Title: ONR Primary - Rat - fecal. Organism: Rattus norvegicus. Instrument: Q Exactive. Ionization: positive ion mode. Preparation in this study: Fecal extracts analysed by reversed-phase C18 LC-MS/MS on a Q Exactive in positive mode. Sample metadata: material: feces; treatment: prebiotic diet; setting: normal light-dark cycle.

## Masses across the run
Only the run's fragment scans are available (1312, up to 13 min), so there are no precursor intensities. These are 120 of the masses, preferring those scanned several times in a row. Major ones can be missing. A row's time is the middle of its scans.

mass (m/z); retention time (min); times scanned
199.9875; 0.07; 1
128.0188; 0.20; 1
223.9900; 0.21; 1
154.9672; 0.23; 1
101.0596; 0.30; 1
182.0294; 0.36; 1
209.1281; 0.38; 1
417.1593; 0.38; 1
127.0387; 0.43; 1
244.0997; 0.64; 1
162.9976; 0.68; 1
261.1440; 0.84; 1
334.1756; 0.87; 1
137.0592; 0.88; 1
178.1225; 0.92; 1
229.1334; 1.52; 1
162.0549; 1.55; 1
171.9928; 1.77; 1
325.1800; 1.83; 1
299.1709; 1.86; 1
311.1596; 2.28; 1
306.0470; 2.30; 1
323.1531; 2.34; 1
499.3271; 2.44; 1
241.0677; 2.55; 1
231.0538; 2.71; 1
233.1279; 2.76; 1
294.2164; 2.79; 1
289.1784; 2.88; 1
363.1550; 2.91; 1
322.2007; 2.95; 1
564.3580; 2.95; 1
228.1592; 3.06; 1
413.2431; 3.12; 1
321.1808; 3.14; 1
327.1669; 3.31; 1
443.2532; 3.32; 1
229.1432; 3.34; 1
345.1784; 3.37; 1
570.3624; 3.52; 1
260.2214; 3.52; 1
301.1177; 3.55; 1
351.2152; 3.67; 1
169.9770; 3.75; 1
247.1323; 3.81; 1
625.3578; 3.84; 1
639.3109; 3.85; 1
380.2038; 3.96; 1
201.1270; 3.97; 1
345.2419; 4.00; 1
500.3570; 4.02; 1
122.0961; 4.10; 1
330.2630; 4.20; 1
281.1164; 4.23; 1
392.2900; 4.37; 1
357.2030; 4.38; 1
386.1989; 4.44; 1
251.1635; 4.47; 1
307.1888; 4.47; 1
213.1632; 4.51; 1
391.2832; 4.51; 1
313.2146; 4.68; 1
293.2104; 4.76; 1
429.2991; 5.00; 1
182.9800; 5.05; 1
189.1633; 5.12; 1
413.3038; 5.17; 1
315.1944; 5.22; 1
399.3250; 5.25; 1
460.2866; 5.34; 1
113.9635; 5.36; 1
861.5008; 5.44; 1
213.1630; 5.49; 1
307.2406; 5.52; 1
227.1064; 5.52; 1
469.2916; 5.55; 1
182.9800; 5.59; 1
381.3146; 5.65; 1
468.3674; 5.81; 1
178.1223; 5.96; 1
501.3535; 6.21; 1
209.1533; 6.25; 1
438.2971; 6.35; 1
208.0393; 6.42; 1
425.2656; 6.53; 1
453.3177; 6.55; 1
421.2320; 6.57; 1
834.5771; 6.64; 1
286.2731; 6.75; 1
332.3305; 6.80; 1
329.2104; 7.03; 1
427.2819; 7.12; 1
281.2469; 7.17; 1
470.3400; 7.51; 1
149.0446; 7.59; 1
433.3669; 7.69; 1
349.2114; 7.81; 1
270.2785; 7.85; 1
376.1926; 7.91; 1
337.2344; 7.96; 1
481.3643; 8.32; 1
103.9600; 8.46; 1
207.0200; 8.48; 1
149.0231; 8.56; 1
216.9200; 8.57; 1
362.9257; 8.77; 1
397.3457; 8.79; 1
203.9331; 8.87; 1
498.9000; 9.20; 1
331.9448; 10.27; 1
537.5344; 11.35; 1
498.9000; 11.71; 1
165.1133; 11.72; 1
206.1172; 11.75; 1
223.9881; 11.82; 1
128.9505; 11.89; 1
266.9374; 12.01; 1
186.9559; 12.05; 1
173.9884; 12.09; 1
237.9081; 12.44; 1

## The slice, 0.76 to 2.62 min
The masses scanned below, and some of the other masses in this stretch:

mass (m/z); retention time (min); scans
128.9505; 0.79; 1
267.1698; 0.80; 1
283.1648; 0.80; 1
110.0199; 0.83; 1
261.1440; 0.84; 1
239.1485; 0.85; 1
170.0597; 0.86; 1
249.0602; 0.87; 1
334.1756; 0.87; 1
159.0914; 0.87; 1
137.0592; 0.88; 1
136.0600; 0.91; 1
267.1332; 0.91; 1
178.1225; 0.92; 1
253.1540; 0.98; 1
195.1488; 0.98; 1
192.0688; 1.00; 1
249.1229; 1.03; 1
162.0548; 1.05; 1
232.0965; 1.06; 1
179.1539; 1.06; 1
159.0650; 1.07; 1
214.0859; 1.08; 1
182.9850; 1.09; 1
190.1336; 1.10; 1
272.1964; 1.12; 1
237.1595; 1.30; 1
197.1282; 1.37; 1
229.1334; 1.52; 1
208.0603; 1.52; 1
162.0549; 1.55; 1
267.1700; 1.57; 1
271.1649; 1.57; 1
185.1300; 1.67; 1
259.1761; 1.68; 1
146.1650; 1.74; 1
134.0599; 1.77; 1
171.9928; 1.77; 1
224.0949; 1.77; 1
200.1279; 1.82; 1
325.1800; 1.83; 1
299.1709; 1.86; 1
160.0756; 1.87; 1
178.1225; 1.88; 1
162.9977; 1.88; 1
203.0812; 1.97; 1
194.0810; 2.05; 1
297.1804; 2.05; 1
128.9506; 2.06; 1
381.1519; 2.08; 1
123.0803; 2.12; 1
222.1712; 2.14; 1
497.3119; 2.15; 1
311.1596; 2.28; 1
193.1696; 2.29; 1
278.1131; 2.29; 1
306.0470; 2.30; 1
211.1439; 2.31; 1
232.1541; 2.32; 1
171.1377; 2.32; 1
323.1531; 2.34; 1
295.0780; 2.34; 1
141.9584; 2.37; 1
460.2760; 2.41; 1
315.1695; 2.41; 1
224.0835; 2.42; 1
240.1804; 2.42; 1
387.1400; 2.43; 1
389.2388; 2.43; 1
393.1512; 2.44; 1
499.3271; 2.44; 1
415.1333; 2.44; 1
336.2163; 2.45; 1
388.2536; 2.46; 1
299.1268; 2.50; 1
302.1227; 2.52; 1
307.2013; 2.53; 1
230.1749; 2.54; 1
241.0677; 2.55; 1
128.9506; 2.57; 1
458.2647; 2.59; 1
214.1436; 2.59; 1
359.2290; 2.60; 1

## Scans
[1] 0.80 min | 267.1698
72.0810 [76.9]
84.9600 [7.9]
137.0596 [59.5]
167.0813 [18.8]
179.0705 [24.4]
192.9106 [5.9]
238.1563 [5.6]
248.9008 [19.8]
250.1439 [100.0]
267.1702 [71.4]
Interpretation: [M+H]+ of C14H22N2O3, probably COc1cc(CCC(=O)NCCCCN)ccc1O. (p = 0.75). Class: Phenols.
Peak assignments:
72.0810 C4H10N+ (piece *CCCCN)
137.0596 C8H9O2+ (piece *Cc1ccc(O)c(OC)c1)
167.0813 C8H11N2O2+
179.0705 C10H11O3+ (piece *C(=O)CCc1ccc(O)c(OC)c1)
250.1439 C14H20NO3+ (loss of NH3)
267.1702 C14H23N2O3+ precursor
Possible structures for C14H22N2O3 [M+H]+ (probability):
COc1cc(CCC(=O)NCCCCN)ccc1O: 0.75
something else: 0.25

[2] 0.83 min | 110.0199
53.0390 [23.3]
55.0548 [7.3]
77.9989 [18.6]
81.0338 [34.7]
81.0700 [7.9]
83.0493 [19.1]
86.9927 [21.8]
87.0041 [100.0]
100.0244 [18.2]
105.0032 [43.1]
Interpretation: Reads as inorganic or metal-containing ion. A better scan would help confirm this. (p = 0.90)

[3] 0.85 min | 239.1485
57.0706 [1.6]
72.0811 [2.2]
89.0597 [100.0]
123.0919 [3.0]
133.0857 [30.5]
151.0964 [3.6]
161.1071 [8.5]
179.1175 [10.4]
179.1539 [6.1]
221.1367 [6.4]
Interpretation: [M+H]+ of C10H22O6; best candidate, uncertain: pentaethylene glycol, OCCOCCOCCOCCOCCO. (p = 0.66).
Peak assignments:
89.0597 C4H9O2+
133.0857 C6H13O3+
Possible structures for C10H22O6 [M+H]+ (probability):
pentaethylene glycol, OCCOCCOCCOCCOCCO: 0.66
something else: 0.34

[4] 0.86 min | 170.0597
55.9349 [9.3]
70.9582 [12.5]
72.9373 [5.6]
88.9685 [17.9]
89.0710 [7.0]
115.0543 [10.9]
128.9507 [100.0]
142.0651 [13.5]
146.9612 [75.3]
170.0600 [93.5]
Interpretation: The ion is C11H8NO+. May be an in-source fragment. Some main peaks are unassigned, so the spectrum may be mixed.

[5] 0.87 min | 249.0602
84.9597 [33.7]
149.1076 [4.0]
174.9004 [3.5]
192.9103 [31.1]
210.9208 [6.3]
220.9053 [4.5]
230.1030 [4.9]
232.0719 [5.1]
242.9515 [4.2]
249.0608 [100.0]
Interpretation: Not annotated.

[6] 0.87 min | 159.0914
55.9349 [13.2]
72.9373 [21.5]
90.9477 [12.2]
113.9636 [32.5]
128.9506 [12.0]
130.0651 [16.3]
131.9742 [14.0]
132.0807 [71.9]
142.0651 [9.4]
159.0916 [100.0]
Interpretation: The ion is C10H11N2+.

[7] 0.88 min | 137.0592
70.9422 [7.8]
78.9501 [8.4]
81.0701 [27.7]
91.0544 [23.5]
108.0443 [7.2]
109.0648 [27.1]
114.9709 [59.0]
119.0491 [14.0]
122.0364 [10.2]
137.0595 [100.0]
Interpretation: The ion is C8H9O2+. (p = 1.00).
Peak assignments:
81.0701 C6H9+ (loss of C2O2)
91.0544 C7H7+ (loss of CH2O2)
109.0648 C7H9O+ (loss of CO)
119.0491 C8H7O+ (loss of H2O)
122.0364 C7H6O2+•
137.0595 C8H9O2+ precursor
Possible structures for C8H8O2 [M+H]+ (probability):
Phenylacetic acid, O=C(O)Cc1ccccc1: 0.13
5-[(E)-but-2-enylidene]furan-2-one, CC=CC=C1C=CC(=O)O1: 0.03
something else: 0.84

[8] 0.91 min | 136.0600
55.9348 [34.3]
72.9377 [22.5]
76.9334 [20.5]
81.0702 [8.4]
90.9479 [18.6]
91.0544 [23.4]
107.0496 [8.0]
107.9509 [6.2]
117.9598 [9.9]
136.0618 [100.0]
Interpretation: Tentative composition C4H10NO4+. May be an in-source fragment.

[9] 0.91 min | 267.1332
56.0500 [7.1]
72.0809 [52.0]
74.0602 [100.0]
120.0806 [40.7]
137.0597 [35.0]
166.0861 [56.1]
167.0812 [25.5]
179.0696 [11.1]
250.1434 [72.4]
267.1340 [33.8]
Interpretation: [M+H]+ of C13H18N2O4; probably H-Thr-Phe-OH, CC(O)C(N)C(=O)NC(Cc1ccccc1)C(=O)O or a near isomer. (p = 0.81). Class: Carboxylic acids and derivatives.
Peak assignments:
56.0500 C3H6N+
72.0809 C4H10N+
74.0602 C3H8NO+
120.0806 C8H10N+
137.0597 C8H9O2+
166.0861 C9H12NO2+
167.0812 C8H11N2O2+
179.0696 C10H11O3+ (loss of C3H8N2O)
267.1340 C13H19N2O4+ precursor

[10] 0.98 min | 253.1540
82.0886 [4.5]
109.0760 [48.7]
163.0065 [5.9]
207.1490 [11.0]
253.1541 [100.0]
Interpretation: Likely formula C13H20N2O3 ([M+H]+, ion C13H21N2O3+). (p = 0.70).
Peak assignments:
109.0760 C6H9N2+
207.1490 C12H19N2O+ (loss of CH2O2)
253.1541 C13H21N2O3+ precursor

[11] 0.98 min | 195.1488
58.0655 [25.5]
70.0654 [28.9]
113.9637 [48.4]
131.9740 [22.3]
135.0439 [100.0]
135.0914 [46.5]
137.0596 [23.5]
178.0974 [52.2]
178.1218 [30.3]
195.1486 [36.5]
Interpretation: Likely formula C11H15NO ([M+NH4]+, ion C11H19N2O+).

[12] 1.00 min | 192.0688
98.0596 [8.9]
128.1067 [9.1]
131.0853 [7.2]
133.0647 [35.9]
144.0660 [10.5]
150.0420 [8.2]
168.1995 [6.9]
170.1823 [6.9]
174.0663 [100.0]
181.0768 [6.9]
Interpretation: Likely formula C7H13NO3S ([M+H]+, ion C7H14NO3S+). Some main peaks are unassigned, so the spectrum may be mixed.

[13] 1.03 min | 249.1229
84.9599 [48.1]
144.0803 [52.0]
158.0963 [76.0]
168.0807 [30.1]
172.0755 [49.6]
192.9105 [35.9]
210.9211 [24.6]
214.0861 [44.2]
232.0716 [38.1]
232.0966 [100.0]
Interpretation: Likely formula C13H16N2O3 ([M+H]+, ion C13H17N2O3+). (p = 0.76).
Peak assignments:
144.0803 C10H10N+
158.0963 C11H12N+ (loss of C2H5NO3)
168.0807 C12H10N+
172.0755 C11H10NO+ (loss of C2H7NO2)
214.0861 C13H12NO2+ (loss of H2O + NH3)
232.0966 C13H14NO3+ (loss of NH3)
Possible structures for C13H16N2O3 [M+H]+ (probability):
2-amino-3-[2-(2-hydroxyethyl)-1H-indol-3-yl]propanoic acid, NC(Cc1c(CCO)[nH]c2ccccc12)C(=O)O: 0.19
NC(CC12OCCC1Nc1ccccc12)C(=O)O: 0.03
NC(CC12CCOC1Nc1ccccc12)C(=O)O: 0.03
something else: 0.75

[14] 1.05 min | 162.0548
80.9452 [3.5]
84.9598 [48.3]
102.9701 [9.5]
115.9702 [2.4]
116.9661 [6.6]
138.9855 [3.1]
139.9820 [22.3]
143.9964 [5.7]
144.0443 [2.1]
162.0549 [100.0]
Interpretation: Likely magnesium adduct ion: MgC3H12N3OS+. (p = 0.56)

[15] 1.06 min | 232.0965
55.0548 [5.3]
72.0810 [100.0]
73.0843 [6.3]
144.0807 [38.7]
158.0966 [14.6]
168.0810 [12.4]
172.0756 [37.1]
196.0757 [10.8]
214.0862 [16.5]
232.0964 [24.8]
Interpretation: Appears at about the same time as scan 13, and the two masses fit one molecule, C13H16N2O3, as [M+H]+ there and [M+H-NH3]+ here. So this ion is probably C13H14NO3+.
Peak assignments:
55.0548 C4H7+
144.0807 C10H10N+ (loss of C3H4O3)
158.0966 C11H12N+ (loss of C2H2O3)
168.0810 C12H10N+ (loss of CH2O2 + H2O)
172.0756 C11H10NO+ (loss of C2H4O2)
196.0757 C13H10NO+ (loss of 2 H2O)
214.0862 C13H12NO2+ (loss of H2O)
232.0964 C13H14NO3+ precursor

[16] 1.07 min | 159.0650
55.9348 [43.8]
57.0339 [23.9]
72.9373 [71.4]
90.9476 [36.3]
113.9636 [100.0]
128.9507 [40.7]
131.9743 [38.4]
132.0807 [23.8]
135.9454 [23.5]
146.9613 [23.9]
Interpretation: Tentative composition C7H11O4+. This spectrum alone may not be enough to confirm it. Some main peaks are unassigned, so the spectrum may be mixed.

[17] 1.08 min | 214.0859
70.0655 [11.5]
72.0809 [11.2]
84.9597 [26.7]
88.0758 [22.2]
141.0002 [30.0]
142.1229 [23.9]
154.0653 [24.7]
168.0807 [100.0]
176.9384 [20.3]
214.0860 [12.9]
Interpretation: The ion is C13H12NO2+.

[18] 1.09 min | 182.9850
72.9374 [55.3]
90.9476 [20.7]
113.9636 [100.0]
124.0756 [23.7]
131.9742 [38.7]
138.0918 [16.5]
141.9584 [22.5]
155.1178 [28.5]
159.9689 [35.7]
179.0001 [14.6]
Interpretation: Reads as inorganic or metal-containing ion. (p = 0.80)

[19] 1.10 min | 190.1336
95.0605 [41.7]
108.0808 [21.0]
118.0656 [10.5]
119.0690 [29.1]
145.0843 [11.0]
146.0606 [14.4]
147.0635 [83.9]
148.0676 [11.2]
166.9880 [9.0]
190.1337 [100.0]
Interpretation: Tentative composition C11H16N3+. A better scan would help confirm this.

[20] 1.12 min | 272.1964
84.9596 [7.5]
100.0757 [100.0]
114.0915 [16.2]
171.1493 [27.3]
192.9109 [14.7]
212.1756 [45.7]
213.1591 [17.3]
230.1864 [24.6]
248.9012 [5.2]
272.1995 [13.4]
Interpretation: [M+H]+ of C13H25N3O3; best candidate, uncertain: N-[4-[3-acetamidopropyl(acetyl)amino]butyl]acetamide, CC(=O)NCCCCN(CCCNC(C)=O)C(C)=O. (p = 0.56). Class: Carboxylic acids and derivatives.
Peak assignments:
100.0757 C5H10NO+
114.0915 C6H12NO+
171.1493 C9H19N2O+
212.1756 C11H22N3O+ (loss of C2H4O2)
213.1591 C11H21N2O2+ (loss of C2H5NO)
230.1864 C11H24N3O2+ (loss of C2H2O)
272.1995 C13H26N3O3+ precursor
Possible structures for C13H25N3O3 [M+H]+ (probability):
N-[4-[3-acetamidopropyl(acetyl)amino]butyl]acetamide, CC(=O)NCCCCN(CCCNC(C)=O)C(C)=O: 0.56
something else: 0.44

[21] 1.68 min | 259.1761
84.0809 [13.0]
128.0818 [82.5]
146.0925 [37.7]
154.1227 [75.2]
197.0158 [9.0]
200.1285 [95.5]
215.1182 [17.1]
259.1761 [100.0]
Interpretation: Likely formula C11H22N4O3 ([M+H]+, ion C11H23N4O3+). (p = 0.96). Class: Carboxylic acids and derivatives.
Peak assignments:
84.0809 C5H10N+
128.0818 C5H10N3O+
146.0925 C5H12N3O2+
154.1227 C9H16NO+
200.1285 C10H18NO3+ (loss of CH5N3)
259.1761 C11H23N4O3+ precursor

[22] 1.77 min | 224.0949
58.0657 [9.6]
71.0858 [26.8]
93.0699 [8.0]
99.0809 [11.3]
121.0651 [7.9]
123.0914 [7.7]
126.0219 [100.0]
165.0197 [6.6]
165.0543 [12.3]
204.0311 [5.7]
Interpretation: Likely formula C8H17NO4S ([M+H]+, ion C8H18NO4S+). (p = 0.97). Class: Fatty Acyls.
Peak assignments:
58.0657 C3H8N+
71.0858 C5H11+
93.0699 C7H9+
99.0809 C6H11O+
121.0651 C8H9O+
126.0219 C2H8NO3S+ (loss of C6H10O)

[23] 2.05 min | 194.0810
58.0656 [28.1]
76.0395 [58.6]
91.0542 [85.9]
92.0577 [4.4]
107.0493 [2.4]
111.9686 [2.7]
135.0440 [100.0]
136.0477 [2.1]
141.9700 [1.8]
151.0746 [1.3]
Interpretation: [M+H]+ of C10H11NO3: Phenylacetylglycine, O=C(O)CNC(=O)Cc1ccccc1. (p = 0.91). Class: Carboxylic acids and derivatives.
Peak assignments:
58.0656 C3H8N+
76.0395 C2H6NO2+
91.0542 C7H7+ benzyl/tropylium
135.0440 C8H7O2+ (loss of C2H5NO)
Possible structures for C10H11NO3 [M+H]+ (probability):
Phenylacetylglycine, O=C(O)CNC(=O)Cc1ccccc1: 0.91
something else: 0.09

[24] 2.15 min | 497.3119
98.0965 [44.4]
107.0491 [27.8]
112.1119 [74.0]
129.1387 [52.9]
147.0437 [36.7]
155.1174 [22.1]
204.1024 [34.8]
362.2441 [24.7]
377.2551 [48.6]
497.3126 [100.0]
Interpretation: Likely formula C28H40N4O4 ([M+H]+, ion C28H41N4O4+). (p = 0.93).
Peak assignments:
98.0965 C6H12N+
107.0491 C7H7O+
112.1119 C7H14N+
129.1387 C7H17N2+
147.0437 C9H7O2+
155.1174 C8H15N2O+
204.1024 C12H14NO2+
362.2441 C20H32N3O3+
377.2551 C20H33N4O3+
497.3126 C28H41N4O4+ precursor
Possible structures for C28H40N4O4 [M+H]+ (probability):
O=C1CC(c2ccc(O)cc2)NCCCNCCCCN(C(=O)CCc2ccc(O)cc2)CCCN1 (in silico): 0.20
something else: 0.80

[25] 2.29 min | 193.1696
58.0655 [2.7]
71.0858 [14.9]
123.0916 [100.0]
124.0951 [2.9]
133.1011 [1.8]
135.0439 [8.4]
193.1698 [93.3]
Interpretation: Tentative composition C12H21N2+. (p = 0.88).
Peak assignments:
71.0858 C5H11+
123.0916 C7H11N2+ (loss of C5H10)
193.1698 C12H21N2+ precursor

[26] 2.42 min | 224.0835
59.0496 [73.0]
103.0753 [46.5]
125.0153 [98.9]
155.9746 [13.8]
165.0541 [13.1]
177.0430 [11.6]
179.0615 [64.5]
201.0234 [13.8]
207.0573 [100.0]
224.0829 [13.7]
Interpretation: The ion is C12H15ClNO+. (p = 1.00). Class: Benzene and substituted derivatives.
Peak assignments:
59.0496 C3H7O+
125.0153 C7H6Cl+ (loss of C5H9NO)
179.0615 C11H12Cl+ (loss of CH3NO)
207.0573 C12H12ClO+ (loss of NH3)
224.0829 C12H15ClNO+ precursor

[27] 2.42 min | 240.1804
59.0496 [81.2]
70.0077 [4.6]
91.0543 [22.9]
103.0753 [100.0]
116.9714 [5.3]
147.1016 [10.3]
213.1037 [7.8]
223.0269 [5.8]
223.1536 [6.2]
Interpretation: [M+NH4]+ of C10H22O5: Tetraglyme, COCCOCCOCCOCCOC. (p = 0.96). Class: Organooxygen compounds.
Peak assignments:
59.0496 C3H7O+
91.0543 C7H7+
103.0753 C5H11O2+ (piece *CCOCCOC)
147.1016 C7H15O3+ (piece *CCOCCOCCOC)
223.1536 C10H23O5+ (loss of NH3)
Possible structures for C10H22O5 [M+NH4]+ (probability):
Tetraglyme, COCCOCCOCCOCCOC: 0.96
something else: 0.04

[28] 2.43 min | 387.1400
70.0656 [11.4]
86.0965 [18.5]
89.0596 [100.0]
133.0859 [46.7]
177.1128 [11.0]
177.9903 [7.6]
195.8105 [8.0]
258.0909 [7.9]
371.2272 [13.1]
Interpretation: Small ions: 133.0859 C6H13O3+, 89.0596 C4H9O2+, 86.0965 C5H12N+, 70.0656 C4H8N+.

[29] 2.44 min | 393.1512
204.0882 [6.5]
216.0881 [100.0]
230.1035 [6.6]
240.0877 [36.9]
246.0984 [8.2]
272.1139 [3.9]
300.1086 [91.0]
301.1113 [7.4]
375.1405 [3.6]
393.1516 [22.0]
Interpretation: [M+H]+ of C16H20N6O6; best candidate, uncertain: COC(=O)NC(C(=O)OC)C(O)Cc1c(C)nc2n(C)c3nc[nH]c3c(=O)n12. (p = 0.67). Class: Carboxylic acids and derivatives.
Peak assignments:
204.0882 C9H10N5O+
216.0881 C10H10N5O+
230.1035 C11H12N5O+
240.0877 C12H10N5O+
246.0984 C11H12N5O2+
300.1086 C14H14N5O3+ (loss of C2H7NO3)
393.1516 C16H21N6O6+ precursor
Possible structures for C16H20N6O6 [M+H]+ (probability):
COC(=O)NC(C(=O)OC)C(O)Cc1c(C)nc2n(C)c3nc[nH]c3c(=O)n12: 0.67
COC(=O)NC(CC(O)c1c(C)nc2n(C)c3nc[nH]c3c(=O)n12)C(=O)OC (in silico): 0.03
something else: 0.30

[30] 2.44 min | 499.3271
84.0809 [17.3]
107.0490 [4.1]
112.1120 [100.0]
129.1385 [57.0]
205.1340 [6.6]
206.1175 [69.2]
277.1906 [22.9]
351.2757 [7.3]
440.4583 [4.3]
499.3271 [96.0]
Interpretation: [M+H]+ of C28H42N4O4; a weak lead is O=C(CCc1ccccc1O)NCCCNCCCCNCCCNC(=O)CCc1ccccc1O or something close to it. (p = 0.51). Class: Phenols.
Peak assignments:
84.0809 C5H10N+
107.0490 C7H7O+
112.1120 C7H14N+
129.1385 C7H17N2+
205.1340 C12H17N2O+
206.1175 C12H16NO2+
277.1906 C16H25N2O2+
351.2757 C19H35N4O2+
499.3271 C28H43N4O4+ precursor
Possible structures for C28H42N4O4 [M+H]+ (probability):
O=C(CCc1ccccc1O)NCCCNCCCCNCCCNC(=O)CCc1ccccc1O: 0.17
NCCCNCCCCN(CCCNC(=O)CCc1ccc(O)cc1)C(=O)CCc1ccc(O)cc1 (in silico): 0.07
O=C(CCc1ccc(O)cc1)NCCCNCCCCNCCCNC(=O)CCc1ccc(O)cc1: 0.04
something else: 0.72

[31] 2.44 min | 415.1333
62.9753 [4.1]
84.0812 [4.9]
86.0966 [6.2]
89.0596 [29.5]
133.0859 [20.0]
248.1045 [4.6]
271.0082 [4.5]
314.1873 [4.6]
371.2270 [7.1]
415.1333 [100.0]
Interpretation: Elutes with scan 29, and together they fit one molecule, C16H20N6O6, as [M+H]+ there and [M+Na]+ here. [M+Na]+ of C16H20N6O6; best candidate, uncertain: COC(=O)NC(C(=O)OC)C(O)Cc1c(C)nc2n(C)c3nc[nH]c3c(=O)n12. (p = 0.59). Class: Carboxylic acids and derivatives. This ion alone may not settle the call.
Peak assignments:
84.0812 C5H10N+
86.0966 C5H12N+
89.0596 C4H9O2+
133.0859 C6H13O3+
415.1333 C16H20N6NaO6+ precursor

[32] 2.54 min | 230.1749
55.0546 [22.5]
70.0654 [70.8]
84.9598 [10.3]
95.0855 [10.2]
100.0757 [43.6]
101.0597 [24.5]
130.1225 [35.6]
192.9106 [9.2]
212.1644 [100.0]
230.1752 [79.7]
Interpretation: The ion is C12H24NO3+. (p = 1.00).
Peak assignments:
55.0546 C4H7+
70.0654 C4H8N+
95.0855 C7H11+
100.0757 C5H10NO+
101.0597 C5H9O2+
130.1225 C7H16NO+
212.1644 C12H22NO2+ (loss of H2O)
230.1752 C12H24NO3+ precursor

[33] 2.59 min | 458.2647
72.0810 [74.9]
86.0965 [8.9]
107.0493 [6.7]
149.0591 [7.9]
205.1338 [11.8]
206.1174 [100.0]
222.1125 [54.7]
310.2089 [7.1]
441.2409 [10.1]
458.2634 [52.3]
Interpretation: Likely formula C25H35N3O5 ([M+H]+, ion C25H36N3O5+). (p = 0.95). Class: Phenols.
Peak assignments:
72.0810 C4H10N+
86.0965 C5H12N+
107.0493 C7H7O+
149.0591 C9H9O2+
205.1338 C12H17N2O+
206.1174 C12H16NO2+
222.1125 C12H16NO3+
458.2634 C25H36N3O5+ precursor
Possible structures for C25H35N3O5 [M+H]+ (probability):
NCCCCN(CCCNC(=O)CCc1ccc(O)cc1)C(=O)CCc1ccc(O)c(O)c1 (in silico): 0.10
NCCCCN(CCCNC(=O)CCc1ccc(O)c(O)c1)C(=O)CCc1ccc(O)cc1 (in silico): 0.06
something else: 0.84

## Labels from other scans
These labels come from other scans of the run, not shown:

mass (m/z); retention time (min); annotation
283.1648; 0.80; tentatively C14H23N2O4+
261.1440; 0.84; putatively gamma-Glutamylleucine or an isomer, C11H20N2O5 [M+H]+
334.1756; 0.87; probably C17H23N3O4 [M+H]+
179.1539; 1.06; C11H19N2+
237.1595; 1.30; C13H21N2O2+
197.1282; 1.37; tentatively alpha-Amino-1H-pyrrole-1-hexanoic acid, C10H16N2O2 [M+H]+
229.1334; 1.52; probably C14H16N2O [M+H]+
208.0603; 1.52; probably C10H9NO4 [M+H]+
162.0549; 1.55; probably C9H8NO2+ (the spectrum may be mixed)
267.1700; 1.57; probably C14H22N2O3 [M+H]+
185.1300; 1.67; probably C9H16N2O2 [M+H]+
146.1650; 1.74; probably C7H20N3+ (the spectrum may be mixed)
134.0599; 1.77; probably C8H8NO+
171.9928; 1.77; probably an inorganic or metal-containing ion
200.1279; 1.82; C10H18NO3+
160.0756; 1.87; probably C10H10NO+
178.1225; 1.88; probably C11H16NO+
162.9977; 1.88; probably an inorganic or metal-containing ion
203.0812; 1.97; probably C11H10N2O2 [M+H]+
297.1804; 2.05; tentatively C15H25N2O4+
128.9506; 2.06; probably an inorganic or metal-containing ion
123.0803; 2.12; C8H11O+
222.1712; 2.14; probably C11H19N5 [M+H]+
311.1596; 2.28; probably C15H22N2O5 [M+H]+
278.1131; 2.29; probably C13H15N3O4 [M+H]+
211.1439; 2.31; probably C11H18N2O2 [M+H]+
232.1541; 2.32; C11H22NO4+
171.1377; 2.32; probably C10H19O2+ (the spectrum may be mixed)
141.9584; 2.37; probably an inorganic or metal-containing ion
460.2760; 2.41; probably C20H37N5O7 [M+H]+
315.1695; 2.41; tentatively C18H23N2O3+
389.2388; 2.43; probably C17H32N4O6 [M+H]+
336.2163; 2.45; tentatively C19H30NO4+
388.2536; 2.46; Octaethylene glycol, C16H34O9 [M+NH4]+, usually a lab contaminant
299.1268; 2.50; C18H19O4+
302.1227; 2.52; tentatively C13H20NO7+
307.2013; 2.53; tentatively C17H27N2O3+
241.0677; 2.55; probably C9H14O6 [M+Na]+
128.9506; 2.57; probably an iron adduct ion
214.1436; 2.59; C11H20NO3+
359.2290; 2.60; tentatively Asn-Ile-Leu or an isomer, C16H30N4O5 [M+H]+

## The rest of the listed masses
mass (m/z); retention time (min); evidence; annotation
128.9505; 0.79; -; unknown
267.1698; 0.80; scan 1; likely COc1cc(CCC(=O)NCCCCN)ccc1O, C14H22N2O3 [M+H]+
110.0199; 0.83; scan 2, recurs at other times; probably an inorganic or metal-containing ion (perhaps background, or a peak's tail)
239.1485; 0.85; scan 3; tentatively pentaethylene glycol, C10H22O6 [M+H]+, usually a lab contaminant
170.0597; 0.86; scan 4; probably C11H8NO+ (the spectrum may be mixed)
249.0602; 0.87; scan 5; unknown
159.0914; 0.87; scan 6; probably C10H11N2+
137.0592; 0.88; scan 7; C8H9O2+
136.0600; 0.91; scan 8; tentatively C4H10NO4+
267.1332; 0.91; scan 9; likely H-Thr-Phe-OH or an isomer, C13H18N2O4 [M+H]+
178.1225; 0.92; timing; probably [M+H]+ of the molecule that gives 195.1488 (C11H15NO)
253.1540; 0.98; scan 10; probably C13H20N2O3 [M+H]+
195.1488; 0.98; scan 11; probably C11H15NO [M+NH4]+
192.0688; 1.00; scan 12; probably C7H13NO3S [M+H]+ (the spectrum may be mixed)
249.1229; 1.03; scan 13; probably C13H16N2O3 [M+H]+
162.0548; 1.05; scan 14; probably a magnesium adduct ion
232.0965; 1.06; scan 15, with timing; probably [M+H-NH3]+ of the molecule that gives 249.1229 (C13H16N2O3)
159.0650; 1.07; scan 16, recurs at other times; tentatively C7H11O4+ (the spectrum may be mixed) (perhaps background, or a peak's tail)
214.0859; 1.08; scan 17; probably C13H12NO2+
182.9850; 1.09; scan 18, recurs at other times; probably an inorganic or metal-containing ion (perhaps background, or a peak's tail)
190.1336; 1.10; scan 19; tentatively C11H16N3+
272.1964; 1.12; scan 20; tentatively N-[4-[3-acetamidopropyl(acetyl)amino]butyl]acetamide, C13H25N3O3 [M+H]+
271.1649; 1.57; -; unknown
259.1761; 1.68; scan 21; probably C11H22N4O3 [M+H]+
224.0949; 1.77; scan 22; probably C8H17NO4S [M+H]+
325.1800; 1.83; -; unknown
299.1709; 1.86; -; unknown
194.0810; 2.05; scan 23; Phenylacetylglycine, C10H11NO3 [M+H]+
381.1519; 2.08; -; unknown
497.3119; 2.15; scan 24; probably C28H40N4O4 [M+H]+
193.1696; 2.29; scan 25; tentatively C12H21N2+
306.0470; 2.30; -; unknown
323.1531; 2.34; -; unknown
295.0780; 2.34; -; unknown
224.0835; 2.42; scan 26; C12H15ClNO+
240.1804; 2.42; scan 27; Tetraglyme, C10H22O5 [M+NH4]+, usually a lab contaminant
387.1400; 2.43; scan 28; unknown
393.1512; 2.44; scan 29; tentatively COC(=O)NC(C(=O)OC)C(O)Cc1c(C)nc2n(C)c3nc[nH]c3c(=O)n12, C16H20N6O6 [M+H]+
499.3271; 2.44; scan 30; tentatively O=C(CCc1ccccc1O)NCCCNCCCCNCCCNC(=O)CCc1ccccc1O or an isomer, C28H42N4O4 [M+H]+
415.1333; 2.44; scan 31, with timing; probably [M+Na]+ of the molecule that gives 393.1512 (C16H20N6O6)
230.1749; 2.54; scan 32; C12H24NO3+
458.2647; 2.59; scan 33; probably C25H35N3O5 [M+H]+

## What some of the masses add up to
- At 0.98 min, 2 masses probably come from one molecule, C11H15NO: 195.1488 [M+NH4]+ and 178.1225 [M+H]+.
- At 1.03 min, 2 masses probably come from one molecule, C13H16N2O3: 249.1229 [M+H]+ and 232.0965 [M+H-NH3]+.
- At 2.44 min, 2 masses probably come from one molecule, tentatively COC(=O)NC(C(=O)OC)C(O)Cc1c(C)nc2n(C)c3nc[nH]c3c(=O)n12 (C16H20N6O6): 393.1512 [M+H]+ and 415.1333 [M+Na]+.